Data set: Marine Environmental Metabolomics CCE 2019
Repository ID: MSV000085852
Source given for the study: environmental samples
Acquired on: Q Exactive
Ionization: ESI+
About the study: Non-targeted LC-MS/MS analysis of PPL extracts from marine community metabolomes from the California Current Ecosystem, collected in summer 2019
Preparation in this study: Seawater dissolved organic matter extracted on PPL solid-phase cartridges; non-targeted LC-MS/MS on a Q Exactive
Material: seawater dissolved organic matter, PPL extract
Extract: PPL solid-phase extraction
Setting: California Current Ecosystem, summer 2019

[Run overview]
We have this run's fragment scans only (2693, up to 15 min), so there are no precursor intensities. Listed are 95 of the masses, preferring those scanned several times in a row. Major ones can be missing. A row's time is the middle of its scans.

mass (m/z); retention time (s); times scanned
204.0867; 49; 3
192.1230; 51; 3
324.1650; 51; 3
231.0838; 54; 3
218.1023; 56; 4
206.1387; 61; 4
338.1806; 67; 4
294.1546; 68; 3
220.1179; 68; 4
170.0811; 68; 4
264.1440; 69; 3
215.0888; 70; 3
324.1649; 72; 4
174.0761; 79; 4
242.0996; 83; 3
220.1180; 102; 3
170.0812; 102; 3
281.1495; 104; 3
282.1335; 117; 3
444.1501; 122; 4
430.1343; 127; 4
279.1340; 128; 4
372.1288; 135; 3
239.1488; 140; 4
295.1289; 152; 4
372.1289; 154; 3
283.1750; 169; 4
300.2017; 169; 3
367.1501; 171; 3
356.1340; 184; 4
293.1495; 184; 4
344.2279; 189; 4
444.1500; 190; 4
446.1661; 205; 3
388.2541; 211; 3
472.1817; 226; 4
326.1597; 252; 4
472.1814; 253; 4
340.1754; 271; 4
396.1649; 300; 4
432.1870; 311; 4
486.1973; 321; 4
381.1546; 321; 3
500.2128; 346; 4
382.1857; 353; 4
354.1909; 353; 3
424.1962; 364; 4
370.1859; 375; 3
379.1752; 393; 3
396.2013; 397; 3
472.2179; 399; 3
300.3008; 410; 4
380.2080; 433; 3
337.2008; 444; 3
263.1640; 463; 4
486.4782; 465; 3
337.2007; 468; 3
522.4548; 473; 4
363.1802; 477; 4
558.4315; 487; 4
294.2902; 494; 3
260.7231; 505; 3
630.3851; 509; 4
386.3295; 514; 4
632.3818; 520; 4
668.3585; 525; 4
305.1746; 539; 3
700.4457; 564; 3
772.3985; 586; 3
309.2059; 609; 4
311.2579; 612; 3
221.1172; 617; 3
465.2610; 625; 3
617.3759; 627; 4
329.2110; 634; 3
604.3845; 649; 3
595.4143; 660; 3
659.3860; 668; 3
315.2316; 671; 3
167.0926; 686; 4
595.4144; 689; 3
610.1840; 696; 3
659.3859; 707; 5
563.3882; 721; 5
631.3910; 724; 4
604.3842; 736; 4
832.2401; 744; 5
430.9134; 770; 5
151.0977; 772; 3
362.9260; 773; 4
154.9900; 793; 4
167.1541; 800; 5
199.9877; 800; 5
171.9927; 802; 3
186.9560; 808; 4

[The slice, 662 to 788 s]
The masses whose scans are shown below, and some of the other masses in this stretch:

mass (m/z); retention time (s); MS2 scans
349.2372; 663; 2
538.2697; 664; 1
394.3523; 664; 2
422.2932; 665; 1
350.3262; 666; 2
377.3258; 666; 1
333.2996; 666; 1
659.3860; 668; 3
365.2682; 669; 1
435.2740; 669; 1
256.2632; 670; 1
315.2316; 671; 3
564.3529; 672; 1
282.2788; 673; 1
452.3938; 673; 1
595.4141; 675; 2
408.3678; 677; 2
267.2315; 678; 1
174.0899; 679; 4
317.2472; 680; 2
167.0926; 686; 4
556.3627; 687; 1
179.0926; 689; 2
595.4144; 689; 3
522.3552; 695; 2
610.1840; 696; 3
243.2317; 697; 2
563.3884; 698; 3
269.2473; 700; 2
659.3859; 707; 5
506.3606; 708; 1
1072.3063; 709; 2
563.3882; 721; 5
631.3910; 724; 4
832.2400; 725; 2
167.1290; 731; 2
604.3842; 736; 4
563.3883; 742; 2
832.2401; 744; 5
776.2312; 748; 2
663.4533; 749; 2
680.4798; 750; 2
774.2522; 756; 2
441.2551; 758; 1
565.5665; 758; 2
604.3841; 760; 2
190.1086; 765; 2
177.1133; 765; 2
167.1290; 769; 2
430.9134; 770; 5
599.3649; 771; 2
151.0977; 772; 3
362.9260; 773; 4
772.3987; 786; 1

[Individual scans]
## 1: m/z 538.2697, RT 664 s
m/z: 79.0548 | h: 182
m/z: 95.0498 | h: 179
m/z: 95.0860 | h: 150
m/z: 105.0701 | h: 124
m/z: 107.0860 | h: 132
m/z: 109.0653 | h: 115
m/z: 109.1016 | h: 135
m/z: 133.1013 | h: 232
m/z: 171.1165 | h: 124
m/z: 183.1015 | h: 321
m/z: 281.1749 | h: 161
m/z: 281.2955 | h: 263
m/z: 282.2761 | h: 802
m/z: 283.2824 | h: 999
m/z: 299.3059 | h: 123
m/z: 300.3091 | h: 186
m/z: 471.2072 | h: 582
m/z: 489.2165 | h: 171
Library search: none. No formula scored well. Fragments with one fitting formula: 133.1013 C10H13+, 109.1016 C8H13+, 109.0653 C7H9O+, 107.0860 C8H11+, 105.0701 C8H9+, 95.0860 C7H11+, 95.0498 C6H7O+, 79.0548 C6H7+.

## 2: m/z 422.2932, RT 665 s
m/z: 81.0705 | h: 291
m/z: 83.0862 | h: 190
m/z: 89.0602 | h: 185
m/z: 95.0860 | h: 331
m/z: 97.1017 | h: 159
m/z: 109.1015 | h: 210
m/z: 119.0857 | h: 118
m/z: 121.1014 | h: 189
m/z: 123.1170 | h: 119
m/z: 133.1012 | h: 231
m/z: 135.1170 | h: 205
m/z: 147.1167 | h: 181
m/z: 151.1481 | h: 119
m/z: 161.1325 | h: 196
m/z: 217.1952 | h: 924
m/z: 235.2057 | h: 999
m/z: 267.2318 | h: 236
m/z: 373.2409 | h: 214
Ion C21H44NO5S+, likely [M+NH4]+ of C21H40O5S; structure open.
Peak formulas, by exact mass:
- 373.2409 C20H37O4S+
- 267.2318 C17H31O2+
- 217.1952 C16H25+
- 161.1325 C12H17+
- 151.1481 C11H19+
- 147.1167 C11H15+
- 135.1170 C10H15+
- 133.1012 C10H13+
- 123.1170 C9H15+
- 121.1014 C9H13+
- 119.0857 C9H11+
- 109.1015 C8H13+
- 97.1017 C7H13+
- 95.0860 C7H11+
- 83.0862 C6H11+
- 81.0705 C6H9+

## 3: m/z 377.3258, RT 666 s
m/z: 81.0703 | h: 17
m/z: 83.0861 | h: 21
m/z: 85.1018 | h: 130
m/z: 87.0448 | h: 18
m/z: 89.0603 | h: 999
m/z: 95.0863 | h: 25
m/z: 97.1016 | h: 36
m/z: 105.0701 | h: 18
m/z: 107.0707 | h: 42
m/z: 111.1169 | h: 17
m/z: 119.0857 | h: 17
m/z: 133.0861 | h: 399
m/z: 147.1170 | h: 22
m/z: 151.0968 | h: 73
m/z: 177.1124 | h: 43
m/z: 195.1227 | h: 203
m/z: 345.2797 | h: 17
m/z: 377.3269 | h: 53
[M+H]+ of C21H44O5; a weak lead is 2-[2-[2-(2-tridecoxyethoxy)ethoxy]ethoxy]ethanol, CCCCCCCCCCCCCOCCOCCOCCOCCO or something close to it. Class: Organooxygen compounds.
Peak formulas, by exact mass:
- 377.3269 C21H45O5+ (precursor)
- 195.1227 C8H19O5+
- 151.0968 C6H15O4+
- 107.0707 C4H11O3+
- 85.1018 C6H13+

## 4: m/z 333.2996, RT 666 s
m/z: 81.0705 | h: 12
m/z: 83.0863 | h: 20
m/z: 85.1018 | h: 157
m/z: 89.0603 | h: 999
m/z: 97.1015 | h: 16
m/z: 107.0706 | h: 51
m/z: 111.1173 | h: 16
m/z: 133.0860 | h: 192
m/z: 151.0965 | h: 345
[M+H]+ of C19H40O4; a weak lead is 2-[2-(2-tridecoxyethoxy)ethoxy]ethanol, CCCCCCCCCCCCCOCCOCCOCCO or something close to it. Class: Organooxygen compounds.
Peak formulas, by exact mass:
- 151.0965 C6H15O4+
- 107.0706 C4H11O3+
- 85.1018 C6H13+

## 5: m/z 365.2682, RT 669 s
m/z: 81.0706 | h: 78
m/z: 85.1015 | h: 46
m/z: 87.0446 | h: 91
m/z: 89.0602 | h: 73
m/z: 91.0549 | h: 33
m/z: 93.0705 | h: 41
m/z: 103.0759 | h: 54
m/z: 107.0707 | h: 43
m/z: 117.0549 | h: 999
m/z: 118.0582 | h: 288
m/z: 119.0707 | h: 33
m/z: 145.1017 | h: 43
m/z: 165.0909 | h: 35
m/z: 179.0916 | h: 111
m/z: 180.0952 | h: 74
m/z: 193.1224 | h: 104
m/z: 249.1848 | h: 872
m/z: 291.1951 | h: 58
Ion C22H37O4+, likely [M+H]+ of C22H36O4; structure open.
Peak formulas, by exact mass:
- 249.1848 C16H25O2+
- 193.1224 C12H17O2+
- 145.1017 C11H13+
- 117.0549 C5H9O3+
- 107.0707 C4H11O3+
- 103.0759 C5H11O2+
- 93.0705 C7H9+
- 87.0446 C4H7O2+
- 85.1015 C6H13+
- 81.0706 C6H9+

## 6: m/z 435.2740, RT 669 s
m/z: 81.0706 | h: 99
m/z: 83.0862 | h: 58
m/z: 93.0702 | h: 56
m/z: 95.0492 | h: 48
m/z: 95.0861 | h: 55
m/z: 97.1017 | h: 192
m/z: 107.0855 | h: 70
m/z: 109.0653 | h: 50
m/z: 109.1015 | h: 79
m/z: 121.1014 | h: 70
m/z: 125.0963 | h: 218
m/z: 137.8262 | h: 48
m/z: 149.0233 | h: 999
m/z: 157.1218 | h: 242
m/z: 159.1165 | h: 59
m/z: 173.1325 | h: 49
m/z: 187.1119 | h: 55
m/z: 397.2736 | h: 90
Ion C25H39O6+, likely [M+H]+ of C25H38O6; structure open.
Peak formulas, by exact mass:
- 187.1119 C13H15O+
- 173.1325 C13H17+
- 159.1165 C12H15+
- 157.1218 C9H17O2+
- 149.0233 C8H5O3+
- 125.0963 C8H13O+
- 121.1014 C9H13+
- 109.1015 C8H13+
- 109.0653 C7H9O+
- 107.0855 C8H11+
- 97.1017 C7H13+
- 95.0861 C7H11+
- 95.0492 C6H7O+
- 93.0702 C7H9+
- 83.0862 C6H11+
- 81.0706 C6H9+

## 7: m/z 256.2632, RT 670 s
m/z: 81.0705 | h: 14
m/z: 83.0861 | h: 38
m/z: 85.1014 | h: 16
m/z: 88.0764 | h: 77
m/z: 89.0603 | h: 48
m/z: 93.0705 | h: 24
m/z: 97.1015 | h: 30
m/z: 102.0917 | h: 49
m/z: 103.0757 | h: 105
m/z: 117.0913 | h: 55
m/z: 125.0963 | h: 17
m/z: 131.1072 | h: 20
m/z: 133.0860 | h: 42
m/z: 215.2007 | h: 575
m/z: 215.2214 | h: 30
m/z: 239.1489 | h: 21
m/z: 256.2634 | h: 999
Ion formula probably C16H34NO+.

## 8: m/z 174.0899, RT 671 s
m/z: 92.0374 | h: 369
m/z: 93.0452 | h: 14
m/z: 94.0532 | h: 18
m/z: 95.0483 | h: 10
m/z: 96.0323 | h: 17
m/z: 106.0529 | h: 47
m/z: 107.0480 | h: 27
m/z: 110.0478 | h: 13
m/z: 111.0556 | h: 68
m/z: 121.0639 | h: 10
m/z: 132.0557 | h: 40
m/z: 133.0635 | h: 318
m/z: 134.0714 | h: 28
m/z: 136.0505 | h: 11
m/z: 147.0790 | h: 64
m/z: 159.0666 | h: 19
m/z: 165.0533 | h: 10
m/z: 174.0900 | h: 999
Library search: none. No formula scored well. Neutral losses: HCN to 147.0790. Fragments with one fitting formula: 134.0714 C7H8N3+, 132.0557 C7H6N3+.

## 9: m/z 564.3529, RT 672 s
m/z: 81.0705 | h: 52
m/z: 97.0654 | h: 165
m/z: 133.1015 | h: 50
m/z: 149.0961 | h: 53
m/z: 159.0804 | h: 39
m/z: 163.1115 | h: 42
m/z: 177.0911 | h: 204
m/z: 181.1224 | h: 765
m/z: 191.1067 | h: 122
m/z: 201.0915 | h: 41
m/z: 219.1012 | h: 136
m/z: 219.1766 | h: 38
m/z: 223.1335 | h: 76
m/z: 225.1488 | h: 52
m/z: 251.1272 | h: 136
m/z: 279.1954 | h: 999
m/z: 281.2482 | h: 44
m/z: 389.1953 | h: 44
Ion C31H50NO8+, likely [M+NH4]+ of C31H46O8; structure open.
Peak formulas, by exact mass:
- 281.2482 C18H33O2+
- 279.1954 C17H27O3+
- 225.1488 C13H21O3+
- 223.1335 C13H19O3+
- 201.0915 C13H13O2+
- 191.1067 C12H15O2+
- 181.1224 C11H17O2+
- 177.0911 C11H13O2+
- 163.1115 C11H15O+
- 149.0961 C10H13O+
- 133.1015 C10H13+
- 97.0654 C6H9O+
- 81.0705 C6H9+

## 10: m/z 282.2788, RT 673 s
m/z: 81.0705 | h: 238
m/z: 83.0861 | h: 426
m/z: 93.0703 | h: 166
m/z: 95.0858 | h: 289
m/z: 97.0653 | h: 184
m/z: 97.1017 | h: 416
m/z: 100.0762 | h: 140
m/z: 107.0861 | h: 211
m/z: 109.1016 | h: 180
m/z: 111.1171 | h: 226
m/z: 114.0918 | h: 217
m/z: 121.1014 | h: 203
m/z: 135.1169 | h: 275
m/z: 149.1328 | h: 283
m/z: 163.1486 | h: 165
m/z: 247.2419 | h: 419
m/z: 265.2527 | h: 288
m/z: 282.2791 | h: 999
Tentatively the lipid FA 18:1 amide (C18H35NO, [M+H]+).
Peak formulas, by exact mass:
- 282.2791 C18H36NO+ (precursor)
- 265.2527 C18H33O+ loss of NH3
- 247.2419 C18H31+ loss of H2O + NH3
- 149.1328 C11H17+
- 135.1169 C10H15+
- 121.1014 C9H13+
- 114.0918 C6H12NO+
- 111.1171 C8H15+
- 109.1016 C8H13+
- 107.0861 C8H11+
- 100.0762 C5H10NO+
- 97.1017 C7H13+
- 97.0653 C6H9O+
- 95.0858 C7H11+
- 93.0703 C7H9+
- 83.0861 C6H11+
- 81.0705 C6H9+

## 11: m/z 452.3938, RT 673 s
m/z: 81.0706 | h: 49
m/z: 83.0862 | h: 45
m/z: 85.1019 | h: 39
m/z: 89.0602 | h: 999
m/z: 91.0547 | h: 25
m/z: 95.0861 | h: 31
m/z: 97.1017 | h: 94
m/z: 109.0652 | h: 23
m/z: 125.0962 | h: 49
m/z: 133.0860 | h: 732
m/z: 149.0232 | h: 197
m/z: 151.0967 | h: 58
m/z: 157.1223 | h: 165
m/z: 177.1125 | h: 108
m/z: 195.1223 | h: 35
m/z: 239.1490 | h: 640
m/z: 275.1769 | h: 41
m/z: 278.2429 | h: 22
[M+NH4]+ of C24H50O6; probably CCCCCCCCCCCCCCOCCOCCOCCOCCOCCO or a near isomer.
Peak formulas, by exact mass:
- 239.1490 C10H23O6+
- 157.1223 C9H17O2+
- 151.0967 C6H15O4+
- 125.0962 C8H13O+
- 97.1017 C7H13+
- 83.0862 C6H11+
- 81.0706 C6H9+

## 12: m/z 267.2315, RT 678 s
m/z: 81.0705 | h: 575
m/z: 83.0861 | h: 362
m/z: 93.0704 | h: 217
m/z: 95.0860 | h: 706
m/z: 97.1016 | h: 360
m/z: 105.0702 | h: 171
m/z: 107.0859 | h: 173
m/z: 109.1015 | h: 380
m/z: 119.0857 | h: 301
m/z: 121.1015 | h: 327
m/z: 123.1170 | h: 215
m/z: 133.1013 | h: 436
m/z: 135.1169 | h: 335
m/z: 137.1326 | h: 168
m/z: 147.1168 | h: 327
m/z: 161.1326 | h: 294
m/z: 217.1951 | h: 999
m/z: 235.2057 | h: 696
The ion is C17H31O2+.
Peak formulas, by exact mass:
- 235.2057 C16H27O+ loss of CH4O
- 217.1951 C16H25+
- 137.1326 C10H17+
- 135.1169 C10H15+
- 133.1013 C10H13+
- 123.1170 C9H15+
- 121.1015 C9H13+
- 119.0857 C9H11+
- 109.1015 C8H13+
- 107.0859 C8H11+
- 105.0702 C8H9+
- 97.1016 C7H13+
- 95.0860 C7H11+
- 93.0704 C7H9+
- 83.0861 C6H11+
- 81.0705 C6H9+

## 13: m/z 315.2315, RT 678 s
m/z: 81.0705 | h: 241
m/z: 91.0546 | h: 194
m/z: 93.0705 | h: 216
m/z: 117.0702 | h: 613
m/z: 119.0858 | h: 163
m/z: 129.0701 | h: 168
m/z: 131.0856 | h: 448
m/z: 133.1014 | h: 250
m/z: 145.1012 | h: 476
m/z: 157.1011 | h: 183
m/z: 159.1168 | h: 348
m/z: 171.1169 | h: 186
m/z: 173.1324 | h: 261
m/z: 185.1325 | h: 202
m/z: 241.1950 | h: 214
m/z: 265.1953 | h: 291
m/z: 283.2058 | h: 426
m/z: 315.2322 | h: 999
Tentatively the lipid FA 20:5;O methyl ester (C21H32O3, [M+H-H2O]+).
Peak formulas, by exact mass:
- 315.2322 C21H31O2+ (precursor)
- 283.2058 C20H27O+ loss of CH4O
- 265.1953 C20H25+
- 241.1950 C18H25+ loss of C3H6O2
- 185.1325 C14H17+
- 173.1324 C13H17+
- 171.1169 C13H15+
- 159.1168 C12H15+
- 157.1011 C12H13+
- 145.1012 C11H13+
- 133.1014 C10H13+
- 131.0856 C10H11+
- 129.0701 C10H9+
- 119.0858 C9H11+
- 117.0702 C9H9+
- 93.0705 C7H9+
- 91.0546 C7H7+
- 81.0705 C6H9+

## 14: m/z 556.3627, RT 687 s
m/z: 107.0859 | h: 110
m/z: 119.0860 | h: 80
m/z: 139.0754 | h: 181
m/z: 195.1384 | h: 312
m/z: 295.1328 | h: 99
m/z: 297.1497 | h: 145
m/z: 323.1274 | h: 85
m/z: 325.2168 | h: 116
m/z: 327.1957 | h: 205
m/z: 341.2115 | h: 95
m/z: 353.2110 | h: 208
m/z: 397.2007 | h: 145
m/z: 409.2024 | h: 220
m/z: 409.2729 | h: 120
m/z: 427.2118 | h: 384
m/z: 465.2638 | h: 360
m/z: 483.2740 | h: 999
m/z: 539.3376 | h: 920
Ion formula probably C33H50NO6+.
Peak formulas, by exact mass:
- 539.3376 C33H47O6+ loss of NH3
- 483.2740 C29H39O6+ loss of C4H11N
- 427.2118 C25H31O6+
- 397.2007 C24H29O5+
- 353.2110 C23H29O3+
- 341.2115 C22H29O3+
- 327.1957 C21H27O3+
- 325.2168 C22H29O2+
- 297.1497 C19H21O3+
- 295.1328 C19H19O3+
- 195.1384 C12H19O2+
- 139.0754 C8H11O2+
- 119.0860 C9H11+
- 107.0859 C8H11+

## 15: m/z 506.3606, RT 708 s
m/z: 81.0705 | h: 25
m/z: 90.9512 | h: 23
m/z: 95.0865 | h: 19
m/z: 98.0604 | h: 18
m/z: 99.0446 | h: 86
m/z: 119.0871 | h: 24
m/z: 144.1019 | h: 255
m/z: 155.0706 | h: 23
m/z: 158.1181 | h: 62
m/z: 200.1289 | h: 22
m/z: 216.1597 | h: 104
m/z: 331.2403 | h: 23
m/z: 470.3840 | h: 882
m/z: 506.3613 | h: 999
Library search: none. No formula scored well. Fragments with one fitting formula: 158.1181 C8H16NO2+, 99.0446 C5H7O2+.

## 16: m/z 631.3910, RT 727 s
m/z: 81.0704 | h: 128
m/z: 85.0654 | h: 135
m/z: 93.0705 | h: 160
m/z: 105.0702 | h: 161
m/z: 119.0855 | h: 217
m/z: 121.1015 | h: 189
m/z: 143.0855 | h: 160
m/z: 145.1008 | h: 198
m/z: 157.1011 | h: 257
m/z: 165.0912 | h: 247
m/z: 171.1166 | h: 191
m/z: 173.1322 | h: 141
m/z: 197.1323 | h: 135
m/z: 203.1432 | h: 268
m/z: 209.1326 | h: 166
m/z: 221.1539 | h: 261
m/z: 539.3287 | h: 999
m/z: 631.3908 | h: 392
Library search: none. No formula scored well. Fragments with one fitting formula: 157.1011 C12H13+, 143.0855 C11H11+, 121.1015 C9H13+, 119.0855 C9H11+, 105.0702 C8H9+, 93.0705 C7H9+, 85.0654 C5H9O+, 81.0704 C6H9+.

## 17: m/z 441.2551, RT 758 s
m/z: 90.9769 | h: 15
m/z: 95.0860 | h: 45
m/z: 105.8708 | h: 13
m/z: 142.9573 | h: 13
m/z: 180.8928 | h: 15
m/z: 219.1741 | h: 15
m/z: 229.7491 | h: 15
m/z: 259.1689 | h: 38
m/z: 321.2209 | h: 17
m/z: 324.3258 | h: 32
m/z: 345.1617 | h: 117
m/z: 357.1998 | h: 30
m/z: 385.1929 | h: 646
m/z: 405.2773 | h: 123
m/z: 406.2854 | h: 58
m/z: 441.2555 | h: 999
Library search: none. No formula scored well. Neutral losses: C4H8 to 385.1929. Fragments with one fitting formula: 95.0860 C7H11+.

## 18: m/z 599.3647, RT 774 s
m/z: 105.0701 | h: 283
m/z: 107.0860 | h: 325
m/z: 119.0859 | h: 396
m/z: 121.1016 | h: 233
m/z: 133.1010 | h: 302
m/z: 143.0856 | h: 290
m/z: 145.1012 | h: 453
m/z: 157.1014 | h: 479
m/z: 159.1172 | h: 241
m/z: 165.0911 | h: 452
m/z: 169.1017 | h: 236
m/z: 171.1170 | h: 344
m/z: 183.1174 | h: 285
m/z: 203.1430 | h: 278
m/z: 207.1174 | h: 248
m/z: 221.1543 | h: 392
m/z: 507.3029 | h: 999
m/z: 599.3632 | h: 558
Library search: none. Formula candidates: C29H51N4O9+, score 0.15. Fragments with one fitting formula: 171.1170 C13H15+, 169.1017 C13H13+, 159.1172 C12H15+, 157.1014 C12H13+, 145.1012 C11H13+, 143.0856 C11H11+, 133.1010 C10H13+, 121.1016 C9H13+, 119.0859 C9H11+, 107.0860 C8H11+, 105.0701 C8H9+.

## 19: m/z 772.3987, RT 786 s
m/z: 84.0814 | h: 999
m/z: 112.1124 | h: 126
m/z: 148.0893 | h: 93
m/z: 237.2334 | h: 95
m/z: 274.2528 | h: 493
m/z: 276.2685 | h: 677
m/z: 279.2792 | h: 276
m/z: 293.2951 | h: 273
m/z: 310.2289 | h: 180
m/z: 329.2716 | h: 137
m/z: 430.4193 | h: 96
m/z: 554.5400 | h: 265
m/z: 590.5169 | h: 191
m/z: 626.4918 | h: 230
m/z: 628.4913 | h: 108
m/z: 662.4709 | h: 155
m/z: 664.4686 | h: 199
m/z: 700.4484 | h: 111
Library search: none. No formula scored well. Fragments with one fitting formula: 112.1124 C7H14N+, 84.0814 C5H10N+. Often a marker: 84.0814 (lysine or pipecolate immonium); isomers are possible.

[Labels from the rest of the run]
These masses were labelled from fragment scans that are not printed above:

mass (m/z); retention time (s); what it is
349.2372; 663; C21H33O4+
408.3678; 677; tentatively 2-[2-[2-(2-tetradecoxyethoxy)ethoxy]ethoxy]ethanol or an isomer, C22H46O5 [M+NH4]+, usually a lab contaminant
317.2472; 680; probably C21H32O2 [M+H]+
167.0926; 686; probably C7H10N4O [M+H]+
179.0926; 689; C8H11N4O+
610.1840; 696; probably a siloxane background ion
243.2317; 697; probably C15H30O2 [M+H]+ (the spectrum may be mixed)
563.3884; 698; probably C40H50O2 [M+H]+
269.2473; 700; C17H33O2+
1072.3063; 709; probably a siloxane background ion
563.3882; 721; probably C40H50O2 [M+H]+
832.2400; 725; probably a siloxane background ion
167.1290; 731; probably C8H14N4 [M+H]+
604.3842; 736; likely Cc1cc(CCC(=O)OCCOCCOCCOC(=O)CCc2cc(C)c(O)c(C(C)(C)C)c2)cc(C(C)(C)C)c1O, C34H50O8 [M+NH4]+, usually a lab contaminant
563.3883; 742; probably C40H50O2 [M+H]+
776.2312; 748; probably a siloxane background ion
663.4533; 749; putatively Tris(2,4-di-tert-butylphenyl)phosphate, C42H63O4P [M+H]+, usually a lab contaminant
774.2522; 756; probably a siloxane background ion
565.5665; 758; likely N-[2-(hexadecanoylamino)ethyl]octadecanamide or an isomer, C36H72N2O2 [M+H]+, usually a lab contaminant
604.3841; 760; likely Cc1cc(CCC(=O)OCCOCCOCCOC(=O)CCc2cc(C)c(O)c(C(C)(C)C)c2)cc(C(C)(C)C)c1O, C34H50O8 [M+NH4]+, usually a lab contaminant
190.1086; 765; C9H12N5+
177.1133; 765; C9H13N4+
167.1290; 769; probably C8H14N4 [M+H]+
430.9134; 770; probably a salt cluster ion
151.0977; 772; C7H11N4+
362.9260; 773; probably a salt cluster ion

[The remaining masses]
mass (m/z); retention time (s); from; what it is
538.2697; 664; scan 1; unlabelled
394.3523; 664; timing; probably [M+NH4]+ of the molecule that gives 377.3258 (C21H44O5), usually a lab contaminant
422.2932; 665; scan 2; probably C21H40O5S [M+NH4]+
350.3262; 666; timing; probably [M+NH4]+ of the molecule that gives 333.2996 (tentatively 2-[2-(2-tridecoxyethoxy)ethoxy]ethanol or an isomer), usually a lab contaminant
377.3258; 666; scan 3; tentatively 2-[2-[2-(2-tridecoxyethoxy)ethoxy]ethoxy]ethanol or an isomer, C21H44O5 [M+H]+, usually a lab contaminant
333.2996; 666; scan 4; tentatively 2-[2-(2-tridecoxyethoxy)ethoxy]ethanol or an isomer, C19H40O4 [M+H]+, usually a lab contaminant
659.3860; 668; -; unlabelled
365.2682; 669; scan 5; probably C22H36O4 [M+H]+
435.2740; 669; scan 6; probably C25H38O6 [M+H]+
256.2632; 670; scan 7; tentatively C16H34NO+
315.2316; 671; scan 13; tentatively FA 20:5;O methyl ester, C21H32O3 [M+H-H2O]+
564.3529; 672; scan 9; probably C31H46O8 [M+NH4]+
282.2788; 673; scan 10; tentatively FA 18:1 amide, C18H35NO [M+H]+, usually a lab contaminant
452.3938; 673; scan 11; likely CCCCCCCCCCCCCCOCCOCCOCCOCCOCCO or an isomer, C24H50O6 [M+NH4]+, usually a lab contaminant
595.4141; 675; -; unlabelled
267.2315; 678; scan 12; C17H31O2+
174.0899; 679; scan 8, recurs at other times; unlabelled (perhaps background, or a peak's tail)
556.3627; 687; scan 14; tentatively C33H50NO6+
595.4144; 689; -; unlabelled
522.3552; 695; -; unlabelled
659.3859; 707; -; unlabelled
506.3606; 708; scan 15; unlabelled
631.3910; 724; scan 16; unlabelled
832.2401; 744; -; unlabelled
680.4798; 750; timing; probably [M+NH4]+ of the molecule that gives 663.4533 (putatively Tris(2,4-di-tert-butylphenyl)phosphate), usually a lab contaminant
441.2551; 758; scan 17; unlabelled
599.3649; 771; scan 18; unlabelled
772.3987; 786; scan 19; unlabelled

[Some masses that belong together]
- At 666 s, 2 masses probably come from one molecule, tentatively 2-[2-[2-(2-tridecoxyethoxy)ethoxy]ethoxy]ethanol or an isomer (C21H44O5), usually a lab contaminant: 377.3258 [M+H]+ and 394.3523 [M+NH4]+.
- At 666 s, 2 masses probably come from one molecule, tentatively 2-[2-(2-tridecoxyethoxy)ethoxy]ethanol or an isomer (C19H40O4), usually a lab contaminant: 333.2996 [M+H]+ and 350.3262 [M+NH4]+.
- At 749 s, 2 masses probably come from one molecule, putatively Tris(2,4-di-tert-butylphenyl)phosphate (C42H63O4P), usually a lab contaminant: 663.4533 [M+H]+ and 680.4798 [M+NH4]+.